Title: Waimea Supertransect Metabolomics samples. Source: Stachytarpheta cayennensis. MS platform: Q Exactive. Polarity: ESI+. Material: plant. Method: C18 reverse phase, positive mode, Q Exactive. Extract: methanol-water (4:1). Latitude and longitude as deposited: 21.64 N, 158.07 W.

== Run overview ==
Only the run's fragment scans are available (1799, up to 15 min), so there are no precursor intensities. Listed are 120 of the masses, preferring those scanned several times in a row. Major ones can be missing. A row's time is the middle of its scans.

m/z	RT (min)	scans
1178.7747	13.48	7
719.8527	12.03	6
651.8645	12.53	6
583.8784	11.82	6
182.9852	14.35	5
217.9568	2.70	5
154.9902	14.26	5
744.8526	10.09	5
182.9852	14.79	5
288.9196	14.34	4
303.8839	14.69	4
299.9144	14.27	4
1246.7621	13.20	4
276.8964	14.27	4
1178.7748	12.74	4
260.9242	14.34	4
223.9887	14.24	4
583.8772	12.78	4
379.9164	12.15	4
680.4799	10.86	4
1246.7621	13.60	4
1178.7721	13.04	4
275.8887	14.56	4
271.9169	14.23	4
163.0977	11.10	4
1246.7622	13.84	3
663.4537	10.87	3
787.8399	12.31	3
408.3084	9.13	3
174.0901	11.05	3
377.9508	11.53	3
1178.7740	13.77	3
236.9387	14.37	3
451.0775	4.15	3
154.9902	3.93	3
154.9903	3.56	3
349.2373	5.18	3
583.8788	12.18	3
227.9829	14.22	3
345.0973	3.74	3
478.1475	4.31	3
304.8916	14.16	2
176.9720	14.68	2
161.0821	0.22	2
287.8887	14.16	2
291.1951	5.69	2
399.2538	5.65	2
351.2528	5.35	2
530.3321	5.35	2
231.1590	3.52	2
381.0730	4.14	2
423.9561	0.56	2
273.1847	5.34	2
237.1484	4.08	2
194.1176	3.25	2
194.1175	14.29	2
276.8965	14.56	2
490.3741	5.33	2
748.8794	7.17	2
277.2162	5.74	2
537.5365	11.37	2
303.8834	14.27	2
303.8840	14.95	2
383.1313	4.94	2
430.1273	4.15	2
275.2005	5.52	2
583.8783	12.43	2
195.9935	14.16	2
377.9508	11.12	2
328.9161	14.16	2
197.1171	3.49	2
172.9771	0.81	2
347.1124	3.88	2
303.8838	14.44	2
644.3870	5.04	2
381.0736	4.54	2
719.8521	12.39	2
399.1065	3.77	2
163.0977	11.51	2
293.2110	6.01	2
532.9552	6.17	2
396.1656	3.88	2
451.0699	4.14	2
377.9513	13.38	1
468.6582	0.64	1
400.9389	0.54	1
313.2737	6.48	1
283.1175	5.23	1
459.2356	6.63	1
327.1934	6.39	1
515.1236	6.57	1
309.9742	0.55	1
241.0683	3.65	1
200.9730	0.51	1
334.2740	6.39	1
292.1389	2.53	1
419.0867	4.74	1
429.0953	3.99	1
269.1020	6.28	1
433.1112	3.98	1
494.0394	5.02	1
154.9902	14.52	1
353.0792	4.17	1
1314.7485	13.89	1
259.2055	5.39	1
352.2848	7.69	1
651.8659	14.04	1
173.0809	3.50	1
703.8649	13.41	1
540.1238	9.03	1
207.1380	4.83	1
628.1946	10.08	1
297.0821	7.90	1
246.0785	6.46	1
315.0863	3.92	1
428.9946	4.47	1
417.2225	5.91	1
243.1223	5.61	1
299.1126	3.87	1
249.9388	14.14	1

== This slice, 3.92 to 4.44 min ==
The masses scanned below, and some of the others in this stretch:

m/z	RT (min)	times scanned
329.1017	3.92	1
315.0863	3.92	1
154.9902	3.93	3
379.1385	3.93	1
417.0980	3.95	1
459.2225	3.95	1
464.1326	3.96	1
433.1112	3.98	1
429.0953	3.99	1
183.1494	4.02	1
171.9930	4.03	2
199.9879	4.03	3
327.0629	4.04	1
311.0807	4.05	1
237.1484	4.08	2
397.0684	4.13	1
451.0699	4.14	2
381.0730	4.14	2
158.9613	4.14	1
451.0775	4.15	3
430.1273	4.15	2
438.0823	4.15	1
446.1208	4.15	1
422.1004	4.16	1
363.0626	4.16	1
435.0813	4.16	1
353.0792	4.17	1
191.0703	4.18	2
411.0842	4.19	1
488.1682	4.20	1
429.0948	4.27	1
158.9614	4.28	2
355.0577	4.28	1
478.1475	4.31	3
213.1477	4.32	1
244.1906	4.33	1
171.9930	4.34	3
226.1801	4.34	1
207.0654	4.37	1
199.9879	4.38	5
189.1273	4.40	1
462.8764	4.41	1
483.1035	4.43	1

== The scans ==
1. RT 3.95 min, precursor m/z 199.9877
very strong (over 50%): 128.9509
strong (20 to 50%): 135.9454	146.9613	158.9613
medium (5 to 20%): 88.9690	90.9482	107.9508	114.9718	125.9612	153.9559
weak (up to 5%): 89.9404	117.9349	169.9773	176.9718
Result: Reads as inorganic or metal-containing ion. Estimated probability 0.80.

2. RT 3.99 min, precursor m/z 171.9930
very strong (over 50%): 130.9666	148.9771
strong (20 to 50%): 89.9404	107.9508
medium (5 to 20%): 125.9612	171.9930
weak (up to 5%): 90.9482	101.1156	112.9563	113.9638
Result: Reads as inorganic or metal-containing ion. Estimated probability 0.80.

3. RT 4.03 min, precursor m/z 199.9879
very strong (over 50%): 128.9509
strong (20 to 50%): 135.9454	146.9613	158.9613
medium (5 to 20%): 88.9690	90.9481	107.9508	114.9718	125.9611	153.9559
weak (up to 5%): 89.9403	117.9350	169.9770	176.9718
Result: Reads as inorganic or metal-containing ion. Estimated probability 0.80.

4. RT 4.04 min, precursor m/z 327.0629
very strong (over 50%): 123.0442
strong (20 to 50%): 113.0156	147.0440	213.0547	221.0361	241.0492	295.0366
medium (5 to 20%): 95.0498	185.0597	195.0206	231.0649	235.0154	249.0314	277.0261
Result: Ion formula probably C15H16ClO6+. Estimated probability 0.80.
Peak assignments: 95.0498 C6H7O+; 113.0156 C6H6Cl+; 123.0442 C7H7O2+; 147.0440 C9H7O2+; 185.0597 C12H9O2+; 195.0206 C10H8ClO2+; 213.0547 C13H9O3+; 221.0361 C12H10ClO2+; 231.0649 C13H11O4+; 235.0154 C12H8ClO3+; 241.0492 C14H9O4+; 249.0314 C13H10ClO3+; 277.0261 C14H10ClO4+; 295.0366 C14H12ClO5+

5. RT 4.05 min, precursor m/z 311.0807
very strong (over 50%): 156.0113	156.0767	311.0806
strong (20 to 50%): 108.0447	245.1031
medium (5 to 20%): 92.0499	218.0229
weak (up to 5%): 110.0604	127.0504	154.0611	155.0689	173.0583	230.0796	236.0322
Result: Level 2: Sulfadimethoxine | C12H14N4O4S | [M+H]+ | COc1cc(NS(=O)(=O)c2ccc(N)cc2)nc(OC)n1. Class: Benzene and substituted derivatives.
Peak assignments: 92.0499 C6H6N+ (*c1ccc(N)cc1); 108.0447 C6H6NO+; 110.0604 C6H8NO+; 127.0504 C5H7N2O2+; 154.0611 C6H8N3O2+ (*Nc1cc(OC)nc(OC)n1); 156.0113 C6H6NO2S+ (*S(=O)(=O)c1ccc(N)cc1); 156.0767 C6H10N3O2+ (*Nc1cc(OC)nc(OC)n1); 218.0229 C6H8N3O4S+ (*S(=O)(=O)Nc1cc(OC)nc(OC)n1); 245.1031 C12H13N4O2+; 311.0806 C12H15N4O4S+ (precursor)

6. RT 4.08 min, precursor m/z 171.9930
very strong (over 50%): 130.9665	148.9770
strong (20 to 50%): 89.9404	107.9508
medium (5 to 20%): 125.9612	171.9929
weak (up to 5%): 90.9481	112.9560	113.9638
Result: Reads as inorganic or metal-containing ion. Estimated probability 0.80.

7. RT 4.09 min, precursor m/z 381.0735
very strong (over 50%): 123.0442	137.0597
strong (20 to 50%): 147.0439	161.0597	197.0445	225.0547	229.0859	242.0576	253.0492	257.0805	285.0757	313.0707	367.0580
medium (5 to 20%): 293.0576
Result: Ion formula probably C18H18ClO7+. Another ion of the same compound would help confirm this. Estimated probability 0.77.
Peak assignments: 123.0442 C7H7O2+; 137.0597 C8H9O2+; 147.0439 C9H7O2+; 161.0597 C10H9O2+; 197.0445 C9H9O5+; 225.0547 C14H9O3+; 229.0859 C14H13O3+; 242.0576 C14H10O4+•; 253.0492 C15H9O4+; 257.0805 C15H13O4+; 285.0757 C16H13O5+; 293.0576 C15H14ClO4+; 313.0707 C17H13O6+; 367.0580 C17H16ClO7+

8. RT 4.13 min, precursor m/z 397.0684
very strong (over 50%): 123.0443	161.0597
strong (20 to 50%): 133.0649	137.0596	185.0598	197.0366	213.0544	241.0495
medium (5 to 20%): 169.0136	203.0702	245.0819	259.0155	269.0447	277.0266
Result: Candidate ion formulas, none certain: C18H18ClO8+, score 0.33; C17H18O9P+, score 0.25; C22H14NaO6+, score 0.13.

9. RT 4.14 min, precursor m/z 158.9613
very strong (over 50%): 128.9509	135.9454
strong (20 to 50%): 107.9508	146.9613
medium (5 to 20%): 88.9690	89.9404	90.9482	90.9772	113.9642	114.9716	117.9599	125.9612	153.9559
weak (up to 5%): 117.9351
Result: Reads as salt cluster ion. Estimated probability 0.80.

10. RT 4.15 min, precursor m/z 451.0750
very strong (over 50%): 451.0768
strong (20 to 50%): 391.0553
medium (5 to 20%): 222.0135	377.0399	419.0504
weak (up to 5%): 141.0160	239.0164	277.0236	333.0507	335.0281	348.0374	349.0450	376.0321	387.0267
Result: Losses from the precursor: CH4O to 419.0504, C2H4O2 to 391.0553.

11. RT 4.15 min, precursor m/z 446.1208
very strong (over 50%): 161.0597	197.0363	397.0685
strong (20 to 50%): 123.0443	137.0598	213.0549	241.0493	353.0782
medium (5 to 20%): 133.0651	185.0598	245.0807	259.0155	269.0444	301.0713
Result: Unassigned.

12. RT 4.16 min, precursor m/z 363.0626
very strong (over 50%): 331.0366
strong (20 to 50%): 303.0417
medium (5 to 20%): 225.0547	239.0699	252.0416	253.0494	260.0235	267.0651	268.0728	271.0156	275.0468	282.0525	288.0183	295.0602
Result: Likely formula C18H15ClO6 ([M+H]+, ion C18H16ClO6+). Estimated probability 0.76.
Peak assignments: 225.0547 C14H9O3+; 239.0699 C15H11O3+; 253.0494 C15H9O4+; 267.0651 C16H11O4+; 271.0156 C15H8ClO3+; 275.0468 C15H12ClO3+; 295.0602 C17H11O5+; 303.0417 C16H12ClO4+; 331.0366 C17H12ClO5+

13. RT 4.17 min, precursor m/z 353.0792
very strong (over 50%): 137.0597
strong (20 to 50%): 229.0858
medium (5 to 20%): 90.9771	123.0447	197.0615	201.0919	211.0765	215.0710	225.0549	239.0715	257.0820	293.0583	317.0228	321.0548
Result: Losses from the precursor: CH4O to 321.0548, C2H4O2 to 293.0583.

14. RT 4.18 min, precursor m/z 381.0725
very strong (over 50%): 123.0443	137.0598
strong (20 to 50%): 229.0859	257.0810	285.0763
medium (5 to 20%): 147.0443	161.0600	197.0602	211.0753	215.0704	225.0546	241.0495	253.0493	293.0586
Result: Ion formula probably C18H18ClO7+. Another ion of the same compound would help confirm this. Estimated probability 0.66.
Peak assignments: 123.0443 C7H7O2+; 137.0598 C8H9O2+; 147.0443 C9H7O2+; 161.0600 C10H9O2+; 197.0602 C13H9O2+; 211.0753 C14H11O2+; 215.0704 C13H11O3+; 225.0546 C14H9O3+; 229.0859 C14H13O3+; 241.0495 C14H9O4+; 253.0493 C15H9O4+; 257.0810 C15H13O4+; 285.0763 C16H13O5+; 293.0586 C15H14ClO4+

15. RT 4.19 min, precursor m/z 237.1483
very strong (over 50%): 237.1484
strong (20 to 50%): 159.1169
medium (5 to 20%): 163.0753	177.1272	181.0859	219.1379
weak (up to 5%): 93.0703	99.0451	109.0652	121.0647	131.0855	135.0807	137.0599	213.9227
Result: The ion is C14H21O3+. Estimated probability 1.00.
Peak assignments: 93.0703 C7H9+; 99.0451 C5H7O2+; 109.0652 C7H9O+; 121.0647 C8H9O+; 131.0855 C10H11+; 135.0807 C9H11O+; 137.0599 C8H9O2+; 159.1169 C12H15+; 163.0753 C10H11O2+; 177.1272 C12H17O+; 181.0859 C10H13O3+; 219.1379 C14H19O2+; 237.1484 C14H21O3+ (precursor)

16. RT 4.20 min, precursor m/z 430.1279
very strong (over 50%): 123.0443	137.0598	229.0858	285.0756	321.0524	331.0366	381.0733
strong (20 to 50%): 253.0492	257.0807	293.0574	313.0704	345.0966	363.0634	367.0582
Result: Reads as metal adduct ion. Estimated probability 0.56.

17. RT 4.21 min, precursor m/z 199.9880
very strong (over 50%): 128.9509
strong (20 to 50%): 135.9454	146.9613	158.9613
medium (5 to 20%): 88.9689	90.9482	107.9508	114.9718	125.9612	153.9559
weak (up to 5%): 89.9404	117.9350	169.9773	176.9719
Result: Reads as inorganic or metal-containing ion. Estimated probability 0.80.

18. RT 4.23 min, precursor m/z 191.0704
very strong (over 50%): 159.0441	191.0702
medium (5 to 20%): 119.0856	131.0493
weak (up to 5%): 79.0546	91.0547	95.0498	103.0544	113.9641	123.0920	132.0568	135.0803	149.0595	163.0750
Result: The ion is C11H11O3+. Estimated probability 1.00.
Peak assignments: 103.0544 C8H7+; 119.0856 C9H11+; 131.0493 C9H7O+; 159.0441 C10H7O2+; 191.0702 C11H11O3+ (precursor)

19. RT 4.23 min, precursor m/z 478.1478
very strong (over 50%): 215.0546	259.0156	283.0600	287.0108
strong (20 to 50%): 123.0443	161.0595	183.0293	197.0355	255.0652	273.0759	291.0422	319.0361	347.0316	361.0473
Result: Reads as metal adduct ion. Estimated probability 0.60.

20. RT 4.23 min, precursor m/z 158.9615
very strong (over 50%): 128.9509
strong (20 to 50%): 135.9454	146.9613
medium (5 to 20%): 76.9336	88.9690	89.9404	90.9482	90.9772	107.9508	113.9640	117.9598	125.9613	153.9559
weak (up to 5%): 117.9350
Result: Reads as salt cluster ion. Estimated probability 0.80.

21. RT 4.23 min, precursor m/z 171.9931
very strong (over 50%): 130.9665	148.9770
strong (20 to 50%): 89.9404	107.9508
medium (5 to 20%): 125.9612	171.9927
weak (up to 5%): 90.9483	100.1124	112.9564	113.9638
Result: Reads as inorganic or metal-containing ion. Estimated probability 0.80.

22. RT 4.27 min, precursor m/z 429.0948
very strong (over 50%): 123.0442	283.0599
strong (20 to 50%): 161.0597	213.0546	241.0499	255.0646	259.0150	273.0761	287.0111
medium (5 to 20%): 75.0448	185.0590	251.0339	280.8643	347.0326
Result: Ion formula probably C19H22ClO9+. Estimated probability 0.54.
Peak assignments: 75.0448 C3H7O2+; 123.0442 C7H7O2+; 161.0597 C10H9O2+; 213.0546 C13H9O3+; 273.0761 C15H13O5+; 283.0599 C16H11O5+; 347.0326 C17H12ClO6+

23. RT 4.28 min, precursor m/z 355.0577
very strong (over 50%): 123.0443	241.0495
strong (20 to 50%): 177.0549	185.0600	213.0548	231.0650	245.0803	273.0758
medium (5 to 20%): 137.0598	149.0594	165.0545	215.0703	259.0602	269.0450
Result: Candidate ion formulas, none certain: C16H16ClO7+, score 0.24; C15H16O8P+, score 0.20.

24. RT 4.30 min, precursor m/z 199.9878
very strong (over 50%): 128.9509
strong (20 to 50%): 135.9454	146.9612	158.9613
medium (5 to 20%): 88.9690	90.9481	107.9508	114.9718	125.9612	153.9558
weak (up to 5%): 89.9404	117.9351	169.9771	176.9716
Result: Reads as inorganic or metal-containing ion. Estimated probability 0.80.

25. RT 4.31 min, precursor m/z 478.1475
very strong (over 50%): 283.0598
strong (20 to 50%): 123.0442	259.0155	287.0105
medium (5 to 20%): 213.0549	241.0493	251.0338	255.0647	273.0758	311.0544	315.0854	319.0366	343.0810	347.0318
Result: Reads as metal adduct ion. Estimated probability 0.60.

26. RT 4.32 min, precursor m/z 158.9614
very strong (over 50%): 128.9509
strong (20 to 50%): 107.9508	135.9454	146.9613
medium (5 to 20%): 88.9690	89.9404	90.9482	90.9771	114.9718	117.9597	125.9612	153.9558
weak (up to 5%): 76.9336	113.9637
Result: Reads as salt cluster ion. Estimated probability 0.80.

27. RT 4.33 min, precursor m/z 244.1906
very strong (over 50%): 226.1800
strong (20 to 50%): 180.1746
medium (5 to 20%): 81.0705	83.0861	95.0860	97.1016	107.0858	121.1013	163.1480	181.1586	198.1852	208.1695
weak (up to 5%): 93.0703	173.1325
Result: Likely formula C13H25NO3 ([M+H]+, ion C13H26NO3+). Estimated probability 0.99. Likely class: Fatty Acyls.
Peak assignments: 81.0705 C6H9+; 83.0861 C6H11+; 93.0703 C7H9+; 95.0860 C7H11+; 97.1016 C7H13+; 107.0858 C8H11+; 121.1013 C9H13+; 163.1480 C12H19+; 173.1325 C13H17+; 180.1746 C12H22N+; 181.1586 C12H21O+; 198.1852 C12H24NO+; 208.1695 C13H22NO+; 226.1800 C13H24NO2+
Possible structures for C13H25NO3 [M+H]+ (probability): 21% 13-amino-13-oxotridecanoic acid, NC(=O)CCCCCCCCCCCC(=O)O (in silico); 79% not listed

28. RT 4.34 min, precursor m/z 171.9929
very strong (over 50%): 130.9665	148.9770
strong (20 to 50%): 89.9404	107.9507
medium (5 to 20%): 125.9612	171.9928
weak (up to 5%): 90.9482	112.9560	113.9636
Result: Reads as inorganic or metal-containing ion. Estimated probability 0.80.

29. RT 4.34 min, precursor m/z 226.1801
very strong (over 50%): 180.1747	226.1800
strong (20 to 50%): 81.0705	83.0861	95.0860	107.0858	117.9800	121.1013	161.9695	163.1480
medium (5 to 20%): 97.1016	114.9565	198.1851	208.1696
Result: Appears at about the same time as scan 27, and together they fit one molecule, C13H25NO3, as [M+H]+ there and [M+H-H2O]+ here. So this ion is probably C13H24NO2+.
Peak assignments: 81.0705 C6H9+; 83.0861 C6H11+; 95.0860 C7H11+; 97.1016 C7H13+; 107.0858 C8H11+; 121.1013 C9H13+; 163.1480 C12H19+; 180.1747 C12H22N+; 198.1851 C12H24NO+; 208.1696 C13H22NO+; 226.1800 C13H24NO2+ (precursor)

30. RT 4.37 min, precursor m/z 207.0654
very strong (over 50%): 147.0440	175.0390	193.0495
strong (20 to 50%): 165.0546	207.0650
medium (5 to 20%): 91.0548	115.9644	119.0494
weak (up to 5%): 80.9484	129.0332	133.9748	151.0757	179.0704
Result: The ion is C11H11O4+. Estimated probability 1.00.
Peak assignments: 91.0548 C7H7+; 119.0494 C8H7O+; 147.0440 C9H7O2+; 165.0546 C9H9O3+; 175.0390 C10H7O3+; 179.0704 C10H11O3+; 193.0495 C10H9O4+; 207.0650 C11H11O4+ (precursor)

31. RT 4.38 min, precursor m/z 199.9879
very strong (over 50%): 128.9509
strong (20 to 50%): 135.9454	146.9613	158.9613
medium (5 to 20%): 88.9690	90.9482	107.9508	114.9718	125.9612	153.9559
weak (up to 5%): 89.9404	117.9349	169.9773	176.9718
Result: Reads as inorganic or metal-containing ion. Estimated probability 0.80.

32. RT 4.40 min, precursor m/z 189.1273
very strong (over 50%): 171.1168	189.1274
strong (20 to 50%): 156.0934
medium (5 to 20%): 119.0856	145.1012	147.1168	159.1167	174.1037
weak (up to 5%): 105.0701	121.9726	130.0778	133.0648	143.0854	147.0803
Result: The ion is C13H17O+. Estimated probability 1.00.
Peak assignments: 105.0701 C8H9+; 119.0856 C9H11+; 133.0648 C9H9O+; 143.0854 C11H11+; 145.1012 C11H13+; 147.0803 C10H11O+; 147.1168 C11H15+; 156.0934 C12H12+•; 159.1167 C12H15+; 171.1168 C13H15+; 189.1274 C13H17O+ (precursor)

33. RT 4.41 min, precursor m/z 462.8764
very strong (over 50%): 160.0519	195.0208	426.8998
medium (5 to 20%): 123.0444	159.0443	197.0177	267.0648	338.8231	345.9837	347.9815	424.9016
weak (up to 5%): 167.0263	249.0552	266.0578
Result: Losses from the precursor: HCl to 426.8998.

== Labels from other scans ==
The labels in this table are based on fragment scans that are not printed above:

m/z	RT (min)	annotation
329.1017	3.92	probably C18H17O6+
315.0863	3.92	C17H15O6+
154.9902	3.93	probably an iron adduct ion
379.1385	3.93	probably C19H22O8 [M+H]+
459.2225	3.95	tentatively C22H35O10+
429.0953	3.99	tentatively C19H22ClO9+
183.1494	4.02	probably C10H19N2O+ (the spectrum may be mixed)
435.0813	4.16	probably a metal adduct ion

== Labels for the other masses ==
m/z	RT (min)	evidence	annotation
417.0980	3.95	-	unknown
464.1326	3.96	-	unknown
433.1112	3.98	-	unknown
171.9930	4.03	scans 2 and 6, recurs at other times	probably an inorganic or metal-containing ion (perhaps background, or a peak's tail)
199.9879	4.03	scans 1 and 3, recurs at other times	probably an inorganic or metal-containing ion (perhaps background, or a peak's tail)
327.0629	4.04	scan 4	tentatively C15H16ClO6+
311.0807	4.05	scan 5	putatively Sulfadimethoxine, C12H14N4O4S [M+H]+, often an added standard
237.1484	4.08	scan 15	C14H21O3+
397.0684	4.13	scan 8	unknown
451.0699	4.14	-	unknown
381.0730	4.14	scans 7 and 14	tentatively C18H18ClO7+
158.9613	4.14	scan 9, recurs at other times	probably a salt cluster ion (perhaps background, or a peak's tail)
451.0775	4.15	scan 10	unknown
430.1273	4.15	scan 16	probably a metal adduct ion
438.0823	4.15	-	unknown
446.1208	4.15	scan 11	unknown
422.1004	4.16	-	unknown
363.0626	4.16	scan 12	probably C18H15ClO6 [M+H]+
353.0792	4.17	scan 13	unknown
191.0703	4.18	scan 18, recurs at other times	C11H11O3+ (perhaps background, or a peak's tail)
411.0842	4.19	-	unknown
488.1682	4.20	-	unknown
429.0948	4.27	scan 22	tentatively C19H22ClO9+
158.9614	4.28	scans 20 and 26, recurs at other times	probably a salt cluster ion (perhaps background, or a peak's tail)
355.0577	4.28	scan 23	unknown
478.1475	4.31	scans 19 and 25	probably a metal adduct ion
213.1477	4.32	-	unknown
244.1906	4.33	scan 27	probably C13H25NO3 [M+H]+
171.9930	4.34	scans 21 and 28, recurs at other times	probably an inorganic or metal-containing ion (perhaps background, or a peak's tail)
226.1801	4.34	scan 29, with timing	probably [M+H-H2O]+ of the molecule that gives 244.1906 (C13H25NO3)
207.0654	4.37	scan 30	C11H11O4+
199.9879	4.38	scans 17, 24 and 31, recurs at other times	probably an inorganic or metal-containing ion (perhaps background, or a peak's tail)
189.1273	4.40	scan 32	C13H17O+
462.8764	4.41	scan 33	unknown
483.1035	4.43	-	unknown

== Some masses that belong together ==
- At 4.33 min, 2 masses probably come from one molecule, C13H25NO3: 244.1906 [M+H]+ and 226.1801 [M+H-H2O]+.